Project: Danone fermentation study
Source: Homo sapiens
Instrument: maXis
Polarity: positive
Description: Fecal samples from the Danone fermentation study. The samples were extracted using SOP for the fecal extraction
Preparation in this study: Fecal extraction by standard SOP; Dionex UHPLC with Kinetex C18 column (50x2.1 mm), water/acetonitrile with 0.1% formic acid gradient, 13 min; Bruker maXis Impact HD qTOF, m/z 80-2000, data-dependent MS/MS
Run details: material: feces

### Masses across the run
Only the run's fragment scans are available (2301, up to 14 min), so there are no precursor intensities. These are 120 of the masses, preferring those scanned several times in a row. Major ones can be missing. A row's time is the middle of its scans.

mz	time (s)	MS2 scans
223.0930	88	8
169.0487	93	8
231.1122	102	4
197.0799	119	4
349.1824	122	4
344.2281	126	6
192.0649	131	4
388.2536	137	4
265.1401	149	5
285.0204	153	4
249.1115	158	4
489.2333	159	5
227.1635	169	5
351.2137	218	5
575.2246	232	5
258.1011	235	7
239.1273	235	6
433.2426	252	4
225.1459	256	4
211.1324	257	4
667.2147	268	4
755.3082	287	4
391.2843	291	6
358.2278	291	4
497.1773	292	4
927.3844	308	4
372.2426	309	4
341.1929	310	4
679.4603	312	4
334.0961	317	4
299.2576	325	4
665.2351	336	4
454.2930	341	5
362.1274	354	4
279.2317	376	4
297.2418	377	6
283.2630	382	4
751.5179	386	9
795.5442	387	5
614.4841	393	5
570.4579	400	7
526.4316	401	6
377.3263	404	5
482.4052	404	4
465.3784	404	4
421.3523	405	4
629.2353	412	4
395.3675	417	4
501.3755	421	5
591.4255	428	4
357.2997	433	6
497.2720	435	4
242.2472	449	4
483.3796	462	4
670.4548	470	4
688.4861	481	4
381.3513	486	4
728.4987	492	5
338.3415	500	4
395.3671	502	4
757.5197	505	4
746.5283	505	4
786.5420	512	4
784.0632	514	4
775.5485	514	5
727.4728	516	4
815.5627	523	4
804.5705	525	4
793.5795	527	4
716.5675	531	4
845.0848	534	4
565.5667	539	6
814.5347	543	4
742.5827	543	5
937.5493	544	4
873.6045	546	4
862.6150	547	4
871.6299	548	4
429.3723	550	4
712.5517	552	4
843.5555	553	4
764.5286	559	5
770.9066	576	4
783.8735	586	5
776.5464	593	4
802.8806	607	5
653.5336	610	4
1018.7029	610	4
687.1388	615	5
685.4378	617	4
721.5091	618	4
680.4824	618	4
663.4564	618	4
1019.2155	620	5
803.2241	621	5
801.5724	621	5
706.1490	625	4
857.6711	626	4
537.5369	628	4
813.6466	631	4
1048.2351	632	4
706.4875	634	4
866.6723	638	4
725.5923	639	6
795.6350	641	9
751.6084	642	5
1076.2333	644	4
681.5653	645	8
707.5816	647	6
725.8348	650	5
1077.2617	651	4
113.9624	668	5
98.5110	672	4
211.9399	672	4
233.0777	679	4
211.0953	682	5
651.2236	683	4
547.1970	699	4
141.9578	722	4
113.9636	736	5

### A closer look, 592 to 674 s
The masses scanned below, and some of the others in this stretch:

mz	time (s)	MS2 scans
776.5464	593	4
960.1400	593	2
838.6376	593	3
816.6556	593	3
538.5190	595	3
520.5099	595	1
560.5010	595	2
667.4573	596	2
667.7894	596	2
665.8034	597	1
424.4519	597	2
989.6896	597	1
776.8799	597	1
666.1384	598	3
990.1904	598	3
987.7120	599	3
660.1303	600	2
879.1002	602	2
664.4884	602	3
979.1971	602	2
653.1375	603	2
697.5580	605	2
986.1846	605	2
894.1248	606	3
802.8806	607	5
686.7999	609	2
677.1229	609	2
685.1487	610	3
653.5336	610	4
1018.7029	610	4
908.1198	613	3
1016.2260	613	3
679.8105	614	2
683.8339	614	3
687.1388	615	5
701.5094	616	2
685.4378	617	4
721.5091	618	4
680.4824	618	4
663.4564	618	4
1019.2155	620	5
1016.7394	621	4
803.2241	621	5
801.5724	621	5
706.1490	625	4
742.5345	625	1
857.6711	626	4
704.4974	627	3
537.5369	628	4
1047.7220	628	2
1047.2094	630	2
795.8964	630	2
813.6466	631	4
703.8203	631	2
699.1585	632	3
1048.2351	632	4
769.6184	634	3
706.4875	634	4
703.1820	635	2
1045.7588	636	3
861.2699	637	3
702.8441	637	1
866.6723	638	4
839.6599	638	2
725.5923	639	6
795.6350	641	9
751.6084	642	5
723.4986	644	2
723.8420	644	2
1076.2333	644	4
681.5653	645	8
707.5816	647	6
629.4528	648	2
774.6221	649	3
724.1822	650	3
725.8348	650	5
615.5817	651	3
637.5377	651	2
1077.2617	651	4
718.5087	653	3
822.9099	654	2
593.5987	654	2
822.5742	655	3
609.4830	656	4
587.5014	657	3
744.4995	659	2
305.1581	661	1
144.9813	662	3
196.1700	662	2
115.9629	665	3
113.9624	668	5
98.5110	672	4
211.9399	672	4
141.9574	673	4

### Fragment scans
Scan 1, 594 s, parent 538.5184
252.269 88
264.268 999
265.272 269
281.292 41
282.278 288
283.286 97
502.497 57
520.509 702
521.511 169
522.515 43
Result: The fragments point to ceramide: Cer 18:1;O2/16:0, C34H67NO3, [M+H]+.
Peak assignments: 520.509 C34H66NO2+ loss of H2O; 502.497 C34H64NO+ loss of 2 H2O; 282.278 C18H36NO+; 264.268 C18H34N+; 252.269 C17H34N+

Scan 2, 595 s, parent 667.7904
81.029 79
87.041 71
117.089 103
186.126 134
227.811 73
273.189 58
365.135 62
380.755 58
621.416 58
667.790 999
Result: Reads as inorganic or metal-containing ion. A better scan would help confirm this. Estimated probability 0.78.

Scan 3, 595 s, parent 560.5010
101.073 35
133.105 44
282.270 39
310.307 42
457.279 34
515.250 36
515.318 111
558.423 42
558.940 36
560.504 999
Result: Elutes with scan 1, and the two masses fit one molecule, C34H67NO3, as [M+H]+ there and [M+Na]+ here. Going by this scan only: Best ion formula, uncertain: C36H66NO3+. A better scan would help confirm this.

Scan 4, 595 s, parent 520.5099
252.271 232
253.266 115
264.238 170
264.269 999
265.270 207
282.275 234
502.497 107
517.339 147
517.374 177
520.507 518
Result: Appears at about the same time as scan 1, and the two masses fit one molecule, C34H67NO3, as [M+H]+ there and [M+H-H2O]+ here. That would make the ion C34H66NO2+.

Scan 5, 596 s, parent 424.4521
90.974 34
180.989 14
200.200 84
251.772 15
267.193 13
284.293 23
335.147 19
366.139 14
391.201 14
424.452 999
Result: Best ion formula, uncertain: C28H58NO+. A better scan would help confirm this.

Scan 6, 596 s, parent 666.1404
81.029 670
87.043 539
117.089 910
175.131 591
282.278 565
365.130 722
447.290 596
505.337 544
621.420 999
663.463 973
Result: Reads as inorganic or metal-containing ion. A better scan would help confirm this. Estimated probability 0.78.

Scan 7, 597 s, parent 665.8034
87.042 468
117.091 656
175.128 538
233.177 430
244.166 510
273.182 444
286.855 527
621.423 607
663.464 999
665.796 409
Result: Reads as inorganic or metal-containing ion. A better scan would help confirm this. Estimated probability 0.75.

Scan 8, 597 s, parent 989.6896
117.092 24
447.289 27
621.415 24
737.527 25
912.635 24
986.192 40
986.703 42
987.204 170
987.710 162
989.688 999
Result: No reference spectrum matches. No confident formula.

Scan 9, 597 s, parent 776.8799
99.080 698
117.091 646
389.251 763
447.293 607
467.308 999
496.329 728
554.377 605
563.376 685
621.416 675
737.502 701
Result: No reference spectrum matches. No confident formula. Low-mass fragments fit 117.091 C6H13O2+.

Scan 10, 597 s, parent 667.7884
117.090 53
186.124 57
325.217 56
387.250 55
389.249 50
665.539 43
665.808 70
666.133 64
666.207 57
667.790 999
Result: Reads as inorganic or metal-containing ion. A better scan would help confirm this. Estimated probability 0.78.

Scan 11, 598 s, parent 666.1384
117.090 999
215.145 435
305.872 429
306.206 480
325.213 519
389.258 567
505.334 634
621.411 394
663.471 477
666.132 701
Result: Reads as inorganic or metal-containing ion. A better scan would help confirm this. Estimated probability 0.78.

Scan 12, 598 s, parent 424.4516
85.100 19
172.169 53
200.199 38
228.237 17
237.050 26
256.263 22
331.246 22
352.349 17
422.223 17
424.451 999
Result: Best ion formula, uncertain: C28H58NO+. A better scan would help confirm this.

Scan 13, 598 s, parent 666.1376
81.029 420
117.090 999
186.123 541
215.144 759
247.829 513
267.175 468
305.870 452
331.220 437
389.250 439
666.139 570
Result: Reads as inorganic or metal-containing ion. A better scan would help confirm this. Estimated probability 0.77.

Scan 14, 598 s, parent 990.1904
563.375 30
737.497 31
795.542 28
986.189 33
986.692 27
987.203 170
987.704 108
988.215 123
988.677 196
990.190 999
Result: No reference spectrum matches. No confident formula.

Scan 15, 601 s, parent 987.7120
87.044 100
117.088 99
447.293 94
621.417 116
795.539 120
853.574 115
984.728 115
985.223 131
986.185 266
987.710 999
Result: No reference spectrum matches. No confident formula. Low-mass fragments fit 87.044 C4H7O2+.

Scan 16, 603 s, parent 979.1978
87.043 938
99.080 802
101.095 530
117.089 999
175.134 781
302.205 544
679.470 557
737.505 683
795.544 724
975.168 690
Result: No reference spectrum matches. No confident formula. Low-mass fragments fit 99.080 C6H11O+, 87.043 C4H7O2+.

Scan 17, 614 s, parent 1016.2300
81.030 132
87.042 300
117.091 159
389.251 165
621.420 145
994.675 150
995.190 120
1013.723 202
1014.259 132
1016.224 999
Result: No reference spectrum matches. No confident formula. Low-mass fragments fit 117.091 C6H13O2+.

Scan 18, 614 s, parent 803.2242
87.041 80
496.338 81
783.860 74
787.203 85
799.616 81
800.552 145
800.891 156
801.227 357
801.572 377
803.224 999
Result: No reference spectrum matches. No confident formula.

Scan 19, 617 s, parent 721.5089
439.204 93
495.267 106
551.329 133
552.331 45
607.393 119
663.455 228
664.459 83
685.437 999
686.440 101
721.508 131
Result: Best ion formula, uncertain: C44H70N2O4P+. This ion alone may not settle the call. Some main peaks are unassigned, so the spectrum may be mixed.

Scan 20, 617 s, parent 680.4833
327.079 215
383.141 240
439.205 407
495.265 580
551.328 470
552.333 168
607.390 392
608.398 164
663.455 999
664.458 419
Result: Ion formula C42H67NO4P+; adduct and structure open. Estimated probability 0.94. Likely class: Organic phosphoric acids and derivatives.
Peak assignments: 608.398 C38H57O4P+•; 607.390 C38H56O4P+ loss of C4H11N; 551.328 C34H48O4P+; 495.265 C30H40O4P+

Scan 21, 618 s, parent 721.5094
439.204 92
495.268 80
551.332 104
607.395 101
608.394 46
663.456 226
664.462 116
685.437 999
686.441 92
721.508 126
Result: Best ion formula, uncertain: C44H70N2O4P+. This ion alone may not settle the call. Some main peaks are unassigned, so the spectrum may be mixed.

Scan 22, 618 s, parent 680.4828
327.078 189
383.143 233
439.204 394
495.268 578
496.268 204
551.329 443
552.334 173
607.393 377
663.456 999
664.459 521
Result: Best ion formula, uncertain: C42H67NO4P+. A better scan would help confirm this.

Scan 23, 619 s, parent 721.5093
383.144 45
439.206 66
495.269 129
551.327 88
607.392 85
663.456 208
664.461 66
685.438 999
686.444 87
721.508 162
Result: Best ion formula, uncertain: C44H70N2O4P+. This ion alone may not settle the call. Some main peaks are unassigned, so the spectrum may be mixed.

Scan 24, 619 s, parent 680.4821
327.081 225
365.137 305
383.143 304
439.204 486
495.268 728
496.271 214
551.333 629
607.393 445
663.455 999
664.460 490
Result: Best ion formula, uncertain: C42H67NO4P+. A better scan would help confirm this.

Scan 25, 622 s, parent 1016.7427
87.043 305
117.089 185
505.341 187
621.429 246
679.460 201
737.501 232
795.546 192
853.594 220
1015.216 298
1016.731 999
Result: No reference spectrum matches. No confident formula. Low-mass fragments fit 87.043 C4H7O2+.

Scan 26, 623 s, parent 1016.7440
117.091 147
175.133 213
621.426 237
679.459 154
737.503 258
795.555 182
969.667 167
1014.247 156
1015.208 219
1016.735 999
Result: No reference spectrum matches. No confident formula. Low-mass fragments fit 117.091 C6H13O2+.

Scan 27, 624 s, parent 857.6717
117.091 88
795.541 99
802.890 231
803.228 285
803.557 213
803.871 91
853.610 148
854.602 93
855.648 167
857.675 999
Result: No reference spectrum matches. No confident formula. Low-mass fragments fit 117.091 C6H13O2+.

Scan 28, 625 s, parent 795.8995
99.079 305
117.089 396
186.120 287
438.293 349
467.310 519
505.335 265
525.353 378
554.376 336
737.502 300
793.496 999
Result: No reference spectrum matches. No confident formula.

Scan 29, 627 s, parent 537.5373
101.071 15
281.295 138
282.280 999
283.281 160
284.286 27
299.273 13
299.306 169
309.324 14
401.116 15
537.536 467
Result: Best ion formula, uncertain: C34H69N2O2+. A better scan would help confirm this.

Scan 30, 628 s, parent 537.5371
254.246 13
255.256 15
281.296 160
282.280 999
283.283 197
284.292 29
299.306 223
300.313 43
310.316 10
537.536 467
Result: Best ion formula, uncertain: C34H69N2O2+. A better scan would help confirm this.

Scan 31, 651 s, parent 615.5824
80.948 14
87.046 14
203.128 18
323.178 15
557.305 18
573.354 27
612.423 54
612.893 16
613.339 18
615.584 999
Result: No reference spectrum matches. No confident formula.

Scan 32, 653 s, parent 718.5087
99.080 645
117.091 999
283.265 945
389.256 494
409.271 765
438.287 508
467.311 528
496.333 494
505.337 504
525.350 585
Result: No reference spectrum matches. No confident formula. Low-mass fragments fit 117.091 C6H13O2+, 99.080 C6H11O+.

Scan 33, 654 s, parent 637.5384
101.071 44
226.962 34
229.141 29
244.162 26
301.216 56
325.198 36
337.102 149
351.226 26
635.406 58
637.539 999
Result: Reads as inorganic or metal-containing ion. A better scan would help confirm this. Estimated probability 0.75.

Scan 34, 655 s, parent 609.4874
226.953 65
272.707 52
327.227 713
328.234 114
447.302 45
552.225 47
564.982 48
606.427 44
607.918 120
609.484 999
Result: Best ion formula, uncertain: C40H65O4+.

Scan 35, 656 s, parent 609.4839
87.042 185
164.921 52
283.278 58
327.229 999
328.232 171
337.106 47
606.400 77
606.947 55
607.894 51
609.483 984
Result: Best ion formula, uncertain: C40H65O4+. A better scan would help confirm this.

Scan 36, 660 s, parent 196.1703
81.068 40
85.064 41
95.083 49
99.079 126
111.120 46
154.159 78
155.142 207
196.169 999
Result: Best ion formula, uncertain: C12H22NO+. Estimated probability 0.88.
Peak assignments: 196.169 C12H22NO+ precursor; 155.142 C10H19O+ loss of C2H3N; 154.159 C10H20N+ loss of C2H2O; 99.079 C6H11O+ loss of C6H11N; 85.064 C5H9O+

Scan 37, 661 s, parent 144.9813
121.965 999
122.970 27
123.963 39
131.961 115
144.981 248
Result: Reads as inorganic or metal-containing ion. Estimated probability 0.80.

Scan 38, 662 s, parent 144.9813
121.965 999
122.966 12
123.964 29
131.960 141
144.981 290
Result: Reads as inorganic or metal-containing ion. Estimated probability 0.80.

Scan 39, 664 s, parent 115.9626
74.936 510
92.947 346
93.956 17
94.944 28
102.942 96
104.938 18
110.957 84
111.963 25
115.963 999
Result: Reads as inorganic or metal-containing ion. A better scan would help confirm this. Estimated probability 0.71.

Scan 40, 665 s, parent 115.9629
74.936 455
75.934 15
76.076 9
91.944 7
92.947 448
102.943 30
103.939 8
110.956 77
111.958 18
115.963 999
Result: Reads as inorganic or metal-containing ion. A better scan would help confirm this. Estimated probability 0.71.

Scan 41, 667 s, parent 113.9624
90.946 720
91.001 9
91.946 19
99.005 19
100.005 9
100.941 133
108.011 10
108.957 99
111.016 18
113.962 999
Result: Reads as inorganic or metal-containing ion. Estimated probability 0.80.

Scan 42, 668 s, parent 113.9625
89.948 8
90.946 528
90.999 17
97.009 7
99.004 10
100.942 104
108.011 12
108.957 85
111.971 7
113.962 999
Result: Reads as inorganic or metal-containing ion. Estimated probability 0.80.

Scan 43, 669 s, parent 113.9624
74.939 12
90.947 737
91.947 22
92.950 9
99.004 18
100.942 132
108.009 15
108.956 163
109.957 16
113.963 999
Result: Reads as inorganic or metal-containing ion. Estimated probability 0.80.

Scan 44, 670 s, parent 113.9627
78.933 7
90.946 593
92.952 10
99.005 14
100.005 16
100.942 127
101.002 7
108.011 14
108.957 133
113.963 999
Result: Reads as inorganic or metal-containing ion. Estimated probability 0.80.

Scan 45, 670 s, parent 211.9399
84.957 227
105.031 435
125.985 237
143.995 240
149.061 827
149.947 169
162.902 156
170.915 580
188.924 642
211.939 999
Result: Reads as inorganic or metal-containing ion. Estimated probability 0.65.

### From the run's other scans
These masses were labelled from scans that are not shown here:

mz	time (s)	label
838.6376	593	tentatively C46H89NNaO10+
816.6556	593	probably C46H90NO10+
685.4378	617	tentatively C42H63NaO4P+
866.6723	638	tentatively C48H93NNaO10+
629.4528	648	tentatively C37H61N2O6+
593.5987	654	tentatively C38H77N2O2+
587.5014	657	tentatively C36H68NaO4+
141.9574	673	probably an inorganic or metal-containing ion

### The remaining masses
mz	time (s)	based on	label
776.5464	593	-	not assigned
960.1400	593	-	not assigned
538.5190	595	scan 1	Cer 18:1;O2/16:0, C34H67NO3 [M+H]+
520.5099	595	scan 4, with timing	probably [M+H-H2O]+ of the molecule that gives 538.5190 (Cer 18:1;O2/16:0)
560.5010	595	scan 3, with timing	tentatively C36H66NO3+, though it may just be [M+Na]+ of the molecule that gives 538.5190 (Cer 18:1;O2/16:0)
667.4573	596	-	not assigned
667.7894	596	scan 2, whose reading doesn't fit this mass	not assigned
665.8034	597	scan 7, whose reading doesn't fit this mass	not assigned
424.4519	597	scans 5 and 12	tentatively C28H58NO+
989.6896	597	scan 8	not assigned
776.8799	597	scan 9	not assigned
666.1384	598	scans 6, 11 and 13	probably an inorganic or metal-containing ion
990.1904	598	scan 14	not assigned
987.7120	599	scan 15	not assigned
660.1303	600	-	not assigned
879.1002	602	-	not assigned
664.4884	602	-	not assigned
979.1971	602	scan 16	not assigned
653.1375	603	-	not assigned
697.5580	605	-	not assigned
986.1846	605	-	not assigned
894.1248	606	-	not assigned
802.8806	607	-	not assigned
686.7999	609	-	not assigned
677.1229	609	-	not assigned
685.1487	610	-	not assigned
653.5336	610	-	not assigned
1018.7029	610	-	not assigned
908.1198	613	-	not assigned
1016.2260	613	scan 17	not assigned
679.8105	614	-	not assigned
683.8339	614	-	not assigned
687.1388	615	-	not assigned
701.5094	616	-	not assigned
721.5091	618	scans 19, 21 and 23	tentatively C44H70N2O4P+ (the spectrum may be mixed)
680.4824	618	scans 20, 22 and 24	C42H67NO4P+
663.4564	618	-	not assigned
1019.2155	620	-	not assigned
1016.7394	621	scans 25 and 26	not assigned
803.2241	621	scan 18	not assigned
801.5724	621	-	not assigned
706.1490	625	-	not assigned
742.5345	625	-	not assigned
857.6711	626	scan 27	not assigned
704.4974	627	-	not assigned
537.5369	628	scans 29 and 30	tentatively C34H69N2O2+
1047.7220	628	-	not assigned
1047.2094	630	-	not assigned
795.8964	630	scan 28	not assigned
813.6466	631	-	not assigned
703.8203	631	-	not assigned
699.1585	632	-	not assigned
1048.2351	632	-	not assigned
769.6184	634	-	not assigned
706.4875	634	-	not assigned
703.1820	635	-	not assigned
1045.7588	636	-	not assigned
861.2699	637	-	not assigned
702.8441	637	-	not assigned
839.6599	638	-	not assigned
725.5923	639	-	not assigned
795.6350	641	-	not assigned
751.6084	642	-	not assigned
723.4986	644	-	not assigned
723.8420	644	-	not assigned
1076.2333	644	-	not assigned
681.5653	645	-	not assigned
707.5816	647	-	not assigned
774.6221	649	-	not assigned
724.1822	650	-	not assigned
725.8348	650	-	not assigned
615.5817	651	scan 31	not assigned
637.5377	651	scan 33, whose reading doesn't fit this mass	not assigned
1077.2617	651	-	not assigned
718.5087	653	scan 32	not assigned
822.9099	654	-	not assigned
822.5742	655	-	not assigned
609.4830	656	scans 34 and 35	tentatively C40H65O4+
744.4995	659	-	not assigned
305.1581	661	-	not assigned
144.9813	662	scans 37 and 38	probably an inorganic or metal-containing ion
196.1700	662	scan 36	tentatively C12H22NO+
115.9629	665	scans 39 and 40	probably an inorganic or metal-containing ion
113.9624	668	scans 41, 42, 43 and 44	probably an inorganic or metal-containing ion
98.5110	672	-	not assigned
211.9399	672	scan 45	probably an inorganic or metal-containing ion

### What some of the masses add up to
- At 595 s, 2 masses probably come from one molecule, Cer 18:1;O2/16:0 (C34H67NO3): 538.5190 [M+H]+ and 520.5099 [M+H-H2O]+.